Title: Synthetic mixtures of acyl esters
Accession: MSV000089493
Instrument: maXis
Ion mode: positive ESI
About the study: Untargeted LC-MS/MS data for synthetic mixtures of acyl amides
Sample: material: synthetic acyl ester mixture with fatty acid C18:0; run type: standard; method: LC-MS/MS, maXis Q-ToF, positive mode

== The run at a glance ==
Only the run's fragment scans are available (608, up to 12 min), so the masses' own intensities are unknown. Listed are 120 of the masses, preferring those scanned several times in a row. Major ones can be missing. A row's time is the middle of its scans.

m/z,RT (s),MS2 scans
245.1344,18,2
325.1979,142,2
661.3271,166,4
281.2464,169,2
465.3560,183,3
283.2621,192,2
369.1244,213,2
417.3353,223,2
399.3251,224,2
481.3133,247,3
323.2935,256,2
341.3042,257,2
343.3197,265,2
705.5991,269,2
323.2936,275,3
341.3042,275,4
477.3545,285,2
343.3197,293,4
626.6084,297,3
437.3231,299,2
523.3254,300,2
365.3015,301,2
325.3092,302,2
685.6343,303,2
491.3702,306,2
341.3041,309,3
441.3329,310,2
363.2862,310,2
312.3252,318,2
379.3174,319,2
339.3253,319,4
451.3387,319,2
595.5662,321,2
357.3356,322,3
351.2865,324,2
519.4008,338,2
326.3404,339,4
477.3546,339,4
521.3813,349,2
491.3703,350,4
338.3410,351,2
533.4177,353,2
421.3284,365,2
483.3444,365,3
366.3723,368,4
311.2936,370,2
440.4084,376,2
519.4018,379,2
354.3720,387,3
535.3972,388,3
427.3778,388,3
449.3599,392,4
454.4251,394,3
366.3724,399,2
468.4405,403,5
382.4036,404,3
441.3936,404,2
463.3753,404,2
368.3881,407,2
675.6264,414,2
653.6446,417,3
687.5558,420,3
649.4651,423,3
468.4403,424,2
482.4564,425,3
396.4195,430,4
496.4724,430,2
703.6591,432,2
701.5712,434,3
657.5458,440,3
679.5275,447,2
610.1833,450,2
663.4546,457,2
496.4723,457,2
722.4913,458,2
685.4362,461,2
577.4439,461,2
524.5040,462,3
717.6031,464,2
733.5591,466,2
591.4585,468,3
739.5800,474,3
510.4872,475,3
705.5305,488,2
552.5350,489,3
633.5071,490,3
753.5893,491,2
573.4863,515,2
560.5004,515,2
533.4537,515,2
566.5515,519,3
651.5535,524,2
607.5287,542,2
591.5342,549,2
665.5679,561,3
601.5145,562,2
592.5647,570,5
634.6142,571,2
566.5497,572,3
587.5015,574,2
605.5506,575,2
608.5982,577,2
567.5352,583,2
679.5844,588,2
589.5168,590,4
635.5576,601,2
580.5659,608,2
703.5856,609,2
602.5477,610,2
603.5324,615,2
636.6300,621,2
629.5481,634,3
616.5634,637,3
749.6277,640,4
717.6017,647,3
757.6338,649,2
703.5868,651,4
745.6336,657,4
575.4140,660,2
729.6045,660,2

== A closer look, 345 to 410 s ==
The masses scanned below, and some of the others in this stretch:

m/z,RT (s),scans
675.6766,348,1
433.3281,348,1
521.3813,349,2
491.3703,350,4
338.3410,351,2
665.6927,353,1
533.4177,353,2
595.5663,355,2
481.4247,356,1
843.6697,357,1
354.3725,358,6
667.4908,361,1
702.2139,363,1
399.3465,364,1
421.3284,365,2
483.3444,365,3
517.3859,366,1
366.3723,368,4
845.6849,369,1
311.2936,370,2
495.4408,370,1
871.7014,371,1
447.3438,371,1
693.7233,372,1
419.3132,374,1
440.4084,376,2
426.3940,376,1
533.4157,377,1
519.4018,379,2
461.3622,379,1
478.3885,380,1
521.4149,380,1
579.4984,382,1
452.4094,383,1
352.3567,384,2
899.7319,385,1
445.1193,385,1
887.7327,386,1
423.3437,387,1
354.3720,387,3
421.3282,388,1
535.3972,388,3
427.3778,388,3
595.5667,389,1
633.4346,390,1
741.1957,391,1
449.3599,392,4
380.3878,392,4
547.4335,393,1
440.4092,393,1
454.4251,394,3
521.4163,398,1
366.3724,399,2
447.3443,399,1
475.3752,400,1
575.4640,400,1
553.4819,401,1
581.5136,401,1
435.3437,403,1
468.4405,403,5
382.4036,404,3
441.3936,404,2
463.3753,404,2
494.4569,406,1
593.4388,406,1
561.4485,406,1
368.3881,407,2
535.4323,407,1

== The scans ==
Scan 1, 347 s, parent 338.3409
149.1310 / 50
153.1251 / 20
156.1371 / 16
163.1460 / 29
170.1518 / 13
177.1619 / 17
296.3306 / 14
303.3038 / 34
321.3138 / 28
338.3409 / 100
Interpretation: Ion C22H44NO+, likely [M+H]+ of C22H43NO; structure open. Confidence 0.88.
Annotated peaks: 149.1310 C11H17+ | 156.1371 C9H18NO+ loss of C13H26 | 163.1460 C12H19+ | 170.1518 C10H20NO+ loss of C12H24 | 177.1619 C13H21+ | 303.3038 C22H39+ loss of H2O + NH3 | 321.3138 C22H41O+ loss of NH3 | 338.3409 precursor

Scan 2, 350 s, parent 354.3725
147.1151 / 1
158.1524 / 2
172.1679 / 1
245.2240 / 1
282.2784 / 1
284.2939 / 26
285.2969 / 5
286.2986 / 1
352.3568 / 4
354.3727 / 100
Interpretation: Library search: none. Tentative formulas, best first: C23H48NO+ 0.74. The first would be C23H47NO as [M+H]+. If C23H48NO+: assigned ions: 284.2939 C18H38NO+, 158.1524 C9H20NO+.

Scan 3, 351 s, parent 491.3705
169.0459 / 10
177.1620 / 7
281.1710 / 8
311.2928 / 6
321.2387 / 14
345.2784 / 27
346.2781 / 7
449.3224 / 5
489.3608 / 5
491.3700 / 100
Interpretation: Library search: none. Formula: undetermined.

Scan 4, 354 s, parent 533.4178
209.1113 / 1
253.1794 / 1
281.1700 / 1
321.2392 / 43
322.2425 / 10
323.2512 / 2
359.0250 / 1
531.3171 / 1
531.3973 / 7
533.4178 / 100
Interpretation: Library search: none. Tentative formulas, best first: C31H58NaO5+ 0.09.

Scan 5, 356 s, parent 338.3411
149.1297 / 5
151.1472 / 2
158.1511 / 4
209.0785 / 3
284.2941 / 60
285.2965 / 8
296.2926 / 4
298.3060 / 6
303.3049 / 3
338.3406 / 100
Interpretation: Composition C22H44NO+; not identified further.

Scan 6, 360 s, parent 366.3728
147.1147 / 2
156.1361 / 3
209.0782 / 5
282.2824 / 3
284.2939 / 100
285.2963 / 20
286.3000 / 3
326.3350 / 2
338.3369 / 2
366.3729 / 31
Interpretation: Ion C24H48NO+, likely [M+H]+ of C24H47NO; structure open. Confidence 0.88. Likely class: Fatty Acyls. This scan alone may not settle the call.
Chance of each structure for C24H47NO [M+H]+: amylamine-C19:1, CCCCCCCCC=CCCCCCCCCC(=O)NCCCCC: 8% | something else: 92%
Annotated peaks: 284.2939 C18H38NO+ loss of C6H10 | 366.3729 precursor

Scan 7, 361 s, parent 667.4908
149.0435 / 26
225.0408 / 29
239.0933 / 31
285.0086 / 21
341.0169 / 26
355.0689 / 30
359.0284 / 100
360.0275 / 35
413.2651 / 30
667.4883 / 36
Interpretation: Likely siloxane background ion. Confidence 0.95.

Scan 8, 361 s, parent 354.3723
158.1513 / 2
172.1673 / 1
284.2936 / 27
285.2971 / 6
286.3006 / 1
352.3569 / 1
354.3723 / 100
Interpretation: Likely amylamine-C18:0, CCCCCCCCCCCCCCCCCC(=O)NCCCCC or a close isomer (C23H47NO, [M+H]+). This scan alone may not settle the call. Confidence 0.75.
Chance of each structure for C23H47NO [M+H]+: amylamine-C18:0, CCCCCCCCCCCCCCCCCC(=O)NCCCCC: 42% | N-(3-methylbutyl)octadecanamide, CCCCCCCCCCCCCCCCCC(=O)NCCC(C)C: 7% | N-pentan-3-yloctadecanamide, CCCCCCCCCCCCCCCCCC(=O)NC(CC)CC: 3% | something else: 48%
Annotated peaks: 284.2936 C18H38NO+ loss of C5H10 | 354.3723 precursor

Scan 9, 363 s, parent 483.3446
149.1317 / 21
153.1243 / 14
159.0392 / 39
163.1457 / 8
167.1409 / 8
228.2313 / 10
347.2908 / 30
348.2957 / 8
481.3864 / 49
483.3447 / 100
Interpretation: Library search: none. Formula: undetermined. Small ions: 149.1317 C11H17+.

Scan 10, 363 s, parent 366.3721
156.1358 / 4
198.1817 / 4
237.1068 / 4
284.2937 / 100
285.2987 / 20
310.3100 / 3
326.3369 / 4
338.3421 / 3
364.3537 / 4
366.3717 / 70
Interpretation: Ion C24H48NO+, likely [M+H]+ of C24H47NO; structure open. Confidence 0.84. Likely class: Fatty Acyls. This scan alone may not settle the call.
Chance of each structure for C24H47NO [M+H]+: amylamine-C19:1, CCCCCCCCC=CCCCCCCCCC(=O)NCCCCC: 7% | something else: 93%
Annotated peaks: 284.2937 C18H38NO+ loss of C6H10 | 366.3717 precursor

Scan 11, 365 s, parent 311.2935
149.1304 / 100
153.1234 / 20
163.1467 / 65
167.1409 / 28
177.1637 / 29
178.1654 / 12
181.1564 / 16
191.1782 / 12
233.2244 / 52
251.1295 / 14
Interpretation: Ion C20H39O2+, likely [M+H]+ of C20H38O2; structure open.

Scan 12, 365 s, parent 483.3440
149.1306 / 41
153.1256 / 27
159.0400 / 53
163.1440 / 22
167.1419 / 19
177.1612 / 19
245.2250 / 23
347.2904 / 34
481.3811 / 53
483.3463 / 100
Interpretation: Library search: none. Formula: undetermined. Small ions: 167.1419 C11H19O+, 149.1306 C11H17+.

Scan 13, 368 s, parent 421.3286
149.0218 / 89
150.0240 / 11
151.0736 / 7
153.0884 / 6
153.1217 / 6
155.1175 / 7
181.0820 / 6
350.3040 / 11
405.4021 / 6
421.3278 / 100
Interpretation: Composition C24H46NaO4+; not identified further. This ion alone may not settle the call.

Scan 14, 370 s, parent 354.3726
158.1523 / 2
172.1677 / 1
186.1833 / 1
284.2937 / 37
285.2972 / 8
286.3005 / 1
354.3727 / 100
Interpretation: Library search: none. Tentative formulas, best first: C23H48NO+ 0.81. The first would be C23H47NO as [M+H]+. If C23H48NO+: fragments: 284.2937 C18H38NO+, 158.1523 C9H20NO+.

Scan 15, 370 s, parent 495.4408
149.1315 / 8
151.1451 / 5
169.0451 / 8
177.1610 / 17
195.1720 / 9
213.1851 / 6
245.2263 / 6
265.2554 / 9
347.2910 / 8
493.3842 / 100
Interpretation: Tentative composition C31H59O4+. Some main peaks are unassigned, so the spectrum may be mixed.

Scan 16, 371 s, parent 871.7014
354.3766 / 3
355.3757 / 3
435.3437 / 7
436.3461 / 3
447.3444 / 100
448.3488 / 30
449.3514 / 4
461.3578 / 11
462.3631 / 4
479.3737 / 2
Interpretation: Tentative composition C52H96NaO8+. This ion alone may not settle the call. Confidence 0.64.
Annotated peaks: 435.3437 C27H47O4+ | 447.3444 C28H47O4+

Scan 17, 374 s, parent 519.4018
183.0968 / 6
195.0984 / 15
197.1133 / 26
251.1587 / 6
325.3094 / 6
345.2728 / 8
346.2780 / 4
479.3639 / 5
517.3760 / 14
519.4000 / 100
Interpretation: Tentative composition C30H56NaO5+. This ion alone may not settle the call.

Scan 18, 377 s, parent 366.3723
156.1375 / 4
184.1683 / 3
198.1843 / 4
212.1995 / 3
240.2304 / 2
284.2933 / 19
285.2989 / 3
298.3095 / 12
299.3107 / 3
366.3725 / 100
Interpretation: Ion C24H48NO+, likely [M+H]+ of C24H47NO; structure open. Confidence 0.95. Likely class: Fatty Acyls.
Annotated peaks: 156.1375 C9H18NO+ | 184.1683 C11H22NO+ loss of C13H26 | 198.1843 C12H24NO+ loss of C12H24 | 212.1995 C13H26NO+ loss of C11H22 | 240.2304 C15H30NO+ loss of C9H18 | 284.2933 C18H38NO+ loss of C6H10 | 298.3095 C19H40NO+ loss of C5H8 | 366.3725 precursor

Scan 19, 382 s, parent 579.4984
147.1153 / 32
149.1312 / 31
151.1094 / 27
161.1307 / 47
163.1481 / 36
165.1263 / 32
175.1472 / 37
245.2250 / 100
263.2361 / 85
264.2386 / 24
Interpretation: [M+H]+ of C36H66O5; a weak lead is CCCCCCC(O)CC=CCCCCCCCC(=O)OC(CC=CCCCCCCCC(=O)O)CCCCCC or something close to it. Confidence 0.52. Likely class: Fatty Acyls.
Chance of each structure for C36H66O5 [M+H]+: CCCCCCC(O)CC=CCCCCCCCC(=O)OC(CC=CCCCCCCCC(=O)O)CCCCCC: 10% | CCCCCCC(CC=CCCCCCCCC(=O)O)OC(CC=CCCCCCCCC(=O)O)CCCCCC: 7% | CCCCCC=CCC(CCCCCCCCC(=O)O)OC(CC=CCCCCC)CCCCCCCCC(=O)O: 5% | 10-[(Z)-10-hydroxyoctadec-12-enoyl]oxyoctadec-12-enoic acid, CCCCCC=CCC(O)CCCCCCCCC(=O)OC(CC=CCCCCC)CCCCCCCCC(=O)O: 4% | CCCCCC=CCCC(CCCCCCCC(=O)O)OC(CCC=CCCCCC)CCCCCCCC(=O)O: 3% | something else: 71%
Annotated peaks: 147.1153 C11H15+ | 149.1312 C11H17+ | 161.1307 C12H17+ | 165.1263 C11H17O+ | 175.1472 C13H19+ | 245.2250 C18H29+ | 263.2361 C18H31O+

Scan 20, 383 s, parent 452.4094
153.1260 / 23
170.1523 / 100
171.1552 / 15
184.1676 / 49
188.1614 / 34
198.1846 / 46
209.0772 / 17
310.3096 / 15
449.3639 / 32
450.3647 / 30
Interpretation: Tentative composition C28H54NO3+. Confidence 0.75.
Chance of each structure: CCCCCCC=CCC(CCCCCCCCCCC)OC(=O)C(CC(C)C)NC=O as [M+H]+: 22% | C=CC(C)(O)C(CC=C(C)C)OC(=O)CCCCCCCC=CCCCCCCCC as [M+NH4]+: 4% | something else: 74%
Annotated peaks: 153.1260 C10H17O+ | 170.1523 C10H20NO+ | 184.1676 C11H22NO+ | 198.1846 C12H24NO+ | 310.3096 C20H40NO+ loss of C8H14O2

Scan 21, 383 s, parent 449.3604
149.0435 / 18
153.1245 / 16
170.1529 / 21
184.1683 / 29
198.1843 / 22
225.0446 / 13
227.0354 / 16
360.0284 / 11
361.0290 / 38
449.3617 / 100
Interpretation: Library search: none. Formula: undetermined. Small ions: 170.1529 C10H20NO+, 149.0435 C5H9O5+.

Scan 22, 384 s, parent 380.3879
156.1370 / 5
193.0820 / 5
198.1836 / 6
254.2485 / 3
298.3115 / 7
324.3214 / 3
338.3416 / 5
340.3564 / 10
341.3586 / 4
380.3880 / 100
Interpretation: Likely amylamine-C20:1, CCCCCCCCC=CCCCCCCCCCC(=O)NCCCCC or a close isomer (C25H49NO, [M+H]+).

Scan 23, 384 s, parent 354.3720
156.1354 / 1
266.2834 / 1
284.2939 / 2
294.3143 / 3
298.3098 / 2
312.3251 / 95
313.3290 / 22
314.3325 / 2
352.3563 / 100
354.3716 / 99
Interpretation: Ion C23H48NO+, likely [M+H]+ of C23H47NO; structure open.

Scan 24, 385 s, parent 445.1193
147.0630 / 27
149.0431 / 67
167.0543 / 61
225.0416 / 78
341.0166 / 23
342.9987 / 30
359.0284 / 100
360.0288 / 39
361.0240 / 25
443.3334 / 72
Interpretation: Likely siloxane background ion. This scan alone may not settle the call. Confidence 0.87.

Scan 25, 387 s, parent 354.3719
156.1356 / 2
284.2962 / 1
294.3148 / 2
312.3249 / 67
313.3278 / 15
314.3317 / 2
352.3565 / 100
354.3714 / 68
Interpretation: Ion C23H48NO+, likely [M+H]+ of C23H47NO; structure open.

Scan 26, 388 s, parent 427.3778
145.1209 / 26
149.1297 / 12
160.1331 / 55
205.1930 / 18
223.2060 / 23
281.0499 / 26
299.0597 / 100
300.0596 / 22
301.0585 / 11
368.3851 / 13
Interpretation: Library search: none. Formula: undetermined.

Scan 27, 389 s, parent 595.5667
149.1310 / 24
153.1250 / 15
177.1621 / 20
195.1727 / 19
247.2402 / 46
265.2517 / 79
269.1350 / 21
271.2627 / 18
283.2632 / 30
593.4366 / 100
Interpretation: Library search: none. Formula: undetermined. Small ions: 149.1310 C11H17+.

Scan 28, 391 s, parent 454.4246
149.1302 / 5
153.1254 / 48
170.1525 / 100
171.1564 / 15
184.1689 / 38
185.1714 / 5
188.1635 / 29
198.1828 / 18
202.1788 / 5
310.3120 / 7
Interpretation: Tentative composition C28H56NO3+. This scan alone may not settle the call. Confidence 0.68.
Chance of each structure for C28H55NO3 [M+H]+: 12-(hexadecanoylamino)dodecanoic acid, CCCCCCCCCCCCCCCC(=O)NCCCCCCCCCCCC(=O)O: 10% | something else: 90%
Annotated peaks: 153.1254 C10H17O+ | 170.1525 C10H20NO+ | 184.1689 C11H22NO+ | 188.1635 C10H22NO2+ | 202.1788 C11H24NO2+

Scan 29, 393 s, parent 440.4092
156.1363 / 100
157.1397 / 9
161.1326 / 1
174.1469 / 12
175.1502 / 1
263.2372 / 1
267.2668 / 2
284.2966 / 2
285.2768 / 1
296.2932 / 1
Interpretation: [M+H]+ of C27H53NO3; a weak lead is 9-(octadecylamino)-9-oxononanoic acid, CCCCCCCCCCCCCCCCCCNC(=O)CCCCCCCC(=O)O or something close to it. This scan alone may not settle the call. Confidence 0.51.
Annotated peaks: 156.1363 C9H18NO+ | 174.1469 C9H20NO2+

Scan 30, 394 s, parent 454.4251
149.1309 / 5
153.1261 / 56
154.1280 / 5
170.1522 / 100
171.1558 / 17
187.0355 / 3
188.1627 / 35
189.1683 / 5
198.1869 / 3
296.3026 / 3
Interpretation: Ion C28H56NO3+, likely [M+H]+ of C28H55NO3; structure open. Confidence 0.89. Likely class: Fatty Acyls.
Annotated peaks: 149.1309 C11H17+ | 153.1261 C10H17O+ | 170.1522 C10H20NO+ | 188.1627 C10H22NO2+

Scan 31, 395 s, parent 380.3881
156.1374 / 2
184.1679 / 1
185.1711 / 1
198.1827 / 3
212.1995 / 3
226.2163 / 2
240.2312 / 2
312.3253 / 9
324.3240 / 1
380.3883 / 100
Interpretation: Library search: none. Formula: undetermined. Mass differences fit C4H8 to 324.3240. Small ions: 156.1374 C9H18NO+.

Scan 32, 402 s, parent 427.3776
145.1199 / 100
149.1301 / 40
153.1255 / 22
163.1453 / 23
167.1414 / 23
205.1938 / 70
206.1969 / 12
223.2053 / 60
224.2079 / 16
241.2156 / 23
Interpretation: Tentative composition C26H51O4+. This scan alone may not settle the call.

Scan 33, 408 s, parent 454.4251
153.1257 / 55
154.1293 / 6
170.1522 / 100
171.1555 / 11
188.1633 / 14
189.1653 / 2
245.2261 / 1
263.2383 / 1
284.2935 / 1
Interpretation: Composition C28H56NO3+; not identified further. Confidence 0.99. Likely class: Fatty Acyls.
Annotated peaks: 153.1257 C10H17O+ | 170.1522 C10H20NO+ | 188.1633 C10H22NO2+

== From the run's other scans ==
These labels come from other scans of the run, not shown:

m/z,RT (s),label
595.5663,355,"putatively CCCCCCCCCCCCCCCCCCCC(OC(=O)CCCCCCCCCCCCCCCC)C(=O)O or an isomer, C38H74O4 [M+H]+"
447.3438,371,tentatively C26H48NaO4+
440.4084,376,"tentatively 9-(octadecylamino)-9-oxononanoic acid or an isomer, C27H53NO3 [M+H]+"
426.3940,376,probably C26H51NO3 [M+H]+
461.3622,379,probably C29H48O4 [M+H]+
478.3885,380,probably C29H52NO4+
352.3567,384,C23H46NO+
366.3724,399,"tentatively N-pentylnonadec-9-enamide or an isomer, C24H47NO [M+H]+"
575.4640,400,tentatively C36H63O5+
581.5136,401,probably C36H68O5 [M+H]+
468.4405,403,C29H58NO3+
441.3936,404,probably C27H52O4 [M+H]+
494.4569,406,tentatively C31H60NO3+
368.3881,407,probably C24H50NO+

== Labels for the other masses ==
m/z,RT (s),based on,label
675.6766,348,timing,probably [2M+H]+ of the molecule that gives 338.3410 (C22H43NO)
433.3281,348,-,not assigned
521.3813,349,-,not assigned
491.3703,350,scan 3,not assigned
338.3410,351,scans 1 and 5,probably C22H43NO [M+H]+
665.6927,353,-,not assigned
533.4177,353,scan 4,not assigned
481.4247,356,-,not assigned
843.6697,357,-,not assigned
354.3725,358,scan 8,"likely amylamine-C18:0 or an isomer, C23H47NO [M+H]+"
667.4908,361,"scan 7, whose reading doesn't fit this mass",not assigned
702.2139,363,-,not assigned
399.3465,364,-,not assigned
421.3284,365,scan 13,probably C24H46NaO4+
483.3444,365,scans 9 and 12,not assigned
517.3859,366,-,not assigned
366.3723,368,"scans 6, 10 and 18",probably C24H47NO [M+H]+
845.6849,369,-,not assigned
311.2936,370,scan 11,probably C20H38O2 [M+H]+
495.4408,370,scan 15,tentatively C31H59O4+ (the spectrum may be mixed)
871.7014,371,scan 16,tentatively C52H96NaO8+
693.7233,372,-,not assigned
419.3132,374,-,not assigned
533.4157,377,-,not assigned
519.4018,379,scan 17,tentatively C30H56NaO5+
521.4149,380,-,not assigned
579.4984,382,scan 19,"tentatively CCCCCCC(O)CC=CCCCCCCCC(=O)OC(CC=CCCCCCCCC(=O)O)CCCCCC or an isomer, C36H66O5 [M+H]+"
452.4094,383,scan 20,tentatively C28H54NO3+
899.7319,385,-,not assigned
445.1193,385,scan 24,probably a siloxane background ion
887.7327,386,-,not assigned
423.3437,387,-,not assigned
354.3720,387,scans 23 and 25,probably C23H47NO [M+H]+
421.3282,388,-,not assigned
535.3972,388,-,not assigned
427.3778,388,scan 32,tentatively C26H51O4+
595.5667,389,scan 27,not assigned
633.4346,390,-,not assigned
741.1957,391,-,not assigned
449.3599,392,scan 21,not assigned
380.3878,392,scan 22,"likely amylamine-C20:1 or an isomer, C25H49NO [M+H]+"
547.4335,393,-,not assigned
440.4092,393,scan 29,"tentatively 9-(octadecylamino)-9-oxononanoic acid or an isomer, C27H53NO3 [M+H]+"
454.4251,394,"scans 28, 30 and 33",probably C28H55NO3 [M+H]+
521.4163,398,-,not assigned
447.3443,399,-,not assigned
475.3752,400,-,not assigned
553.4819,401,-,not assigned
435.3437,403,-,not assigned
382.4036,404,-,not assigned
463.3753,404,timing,probably [M+Na]+ of the molecule that gives 441.3936 (C27H52O4)
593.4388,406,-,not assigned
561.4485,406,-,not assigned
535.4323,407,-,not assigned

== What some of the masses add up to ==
- At 351 s, 2 masses probably come from one molecule, C22H43NO: 338.3410 [M+H]+ and 675.6766 [2M+H]+.
- At 404 s, 2 masses probably come from one molecule, C27H52O4: 441.3936 [M+H]+ and 463.3753 [M+Na]+.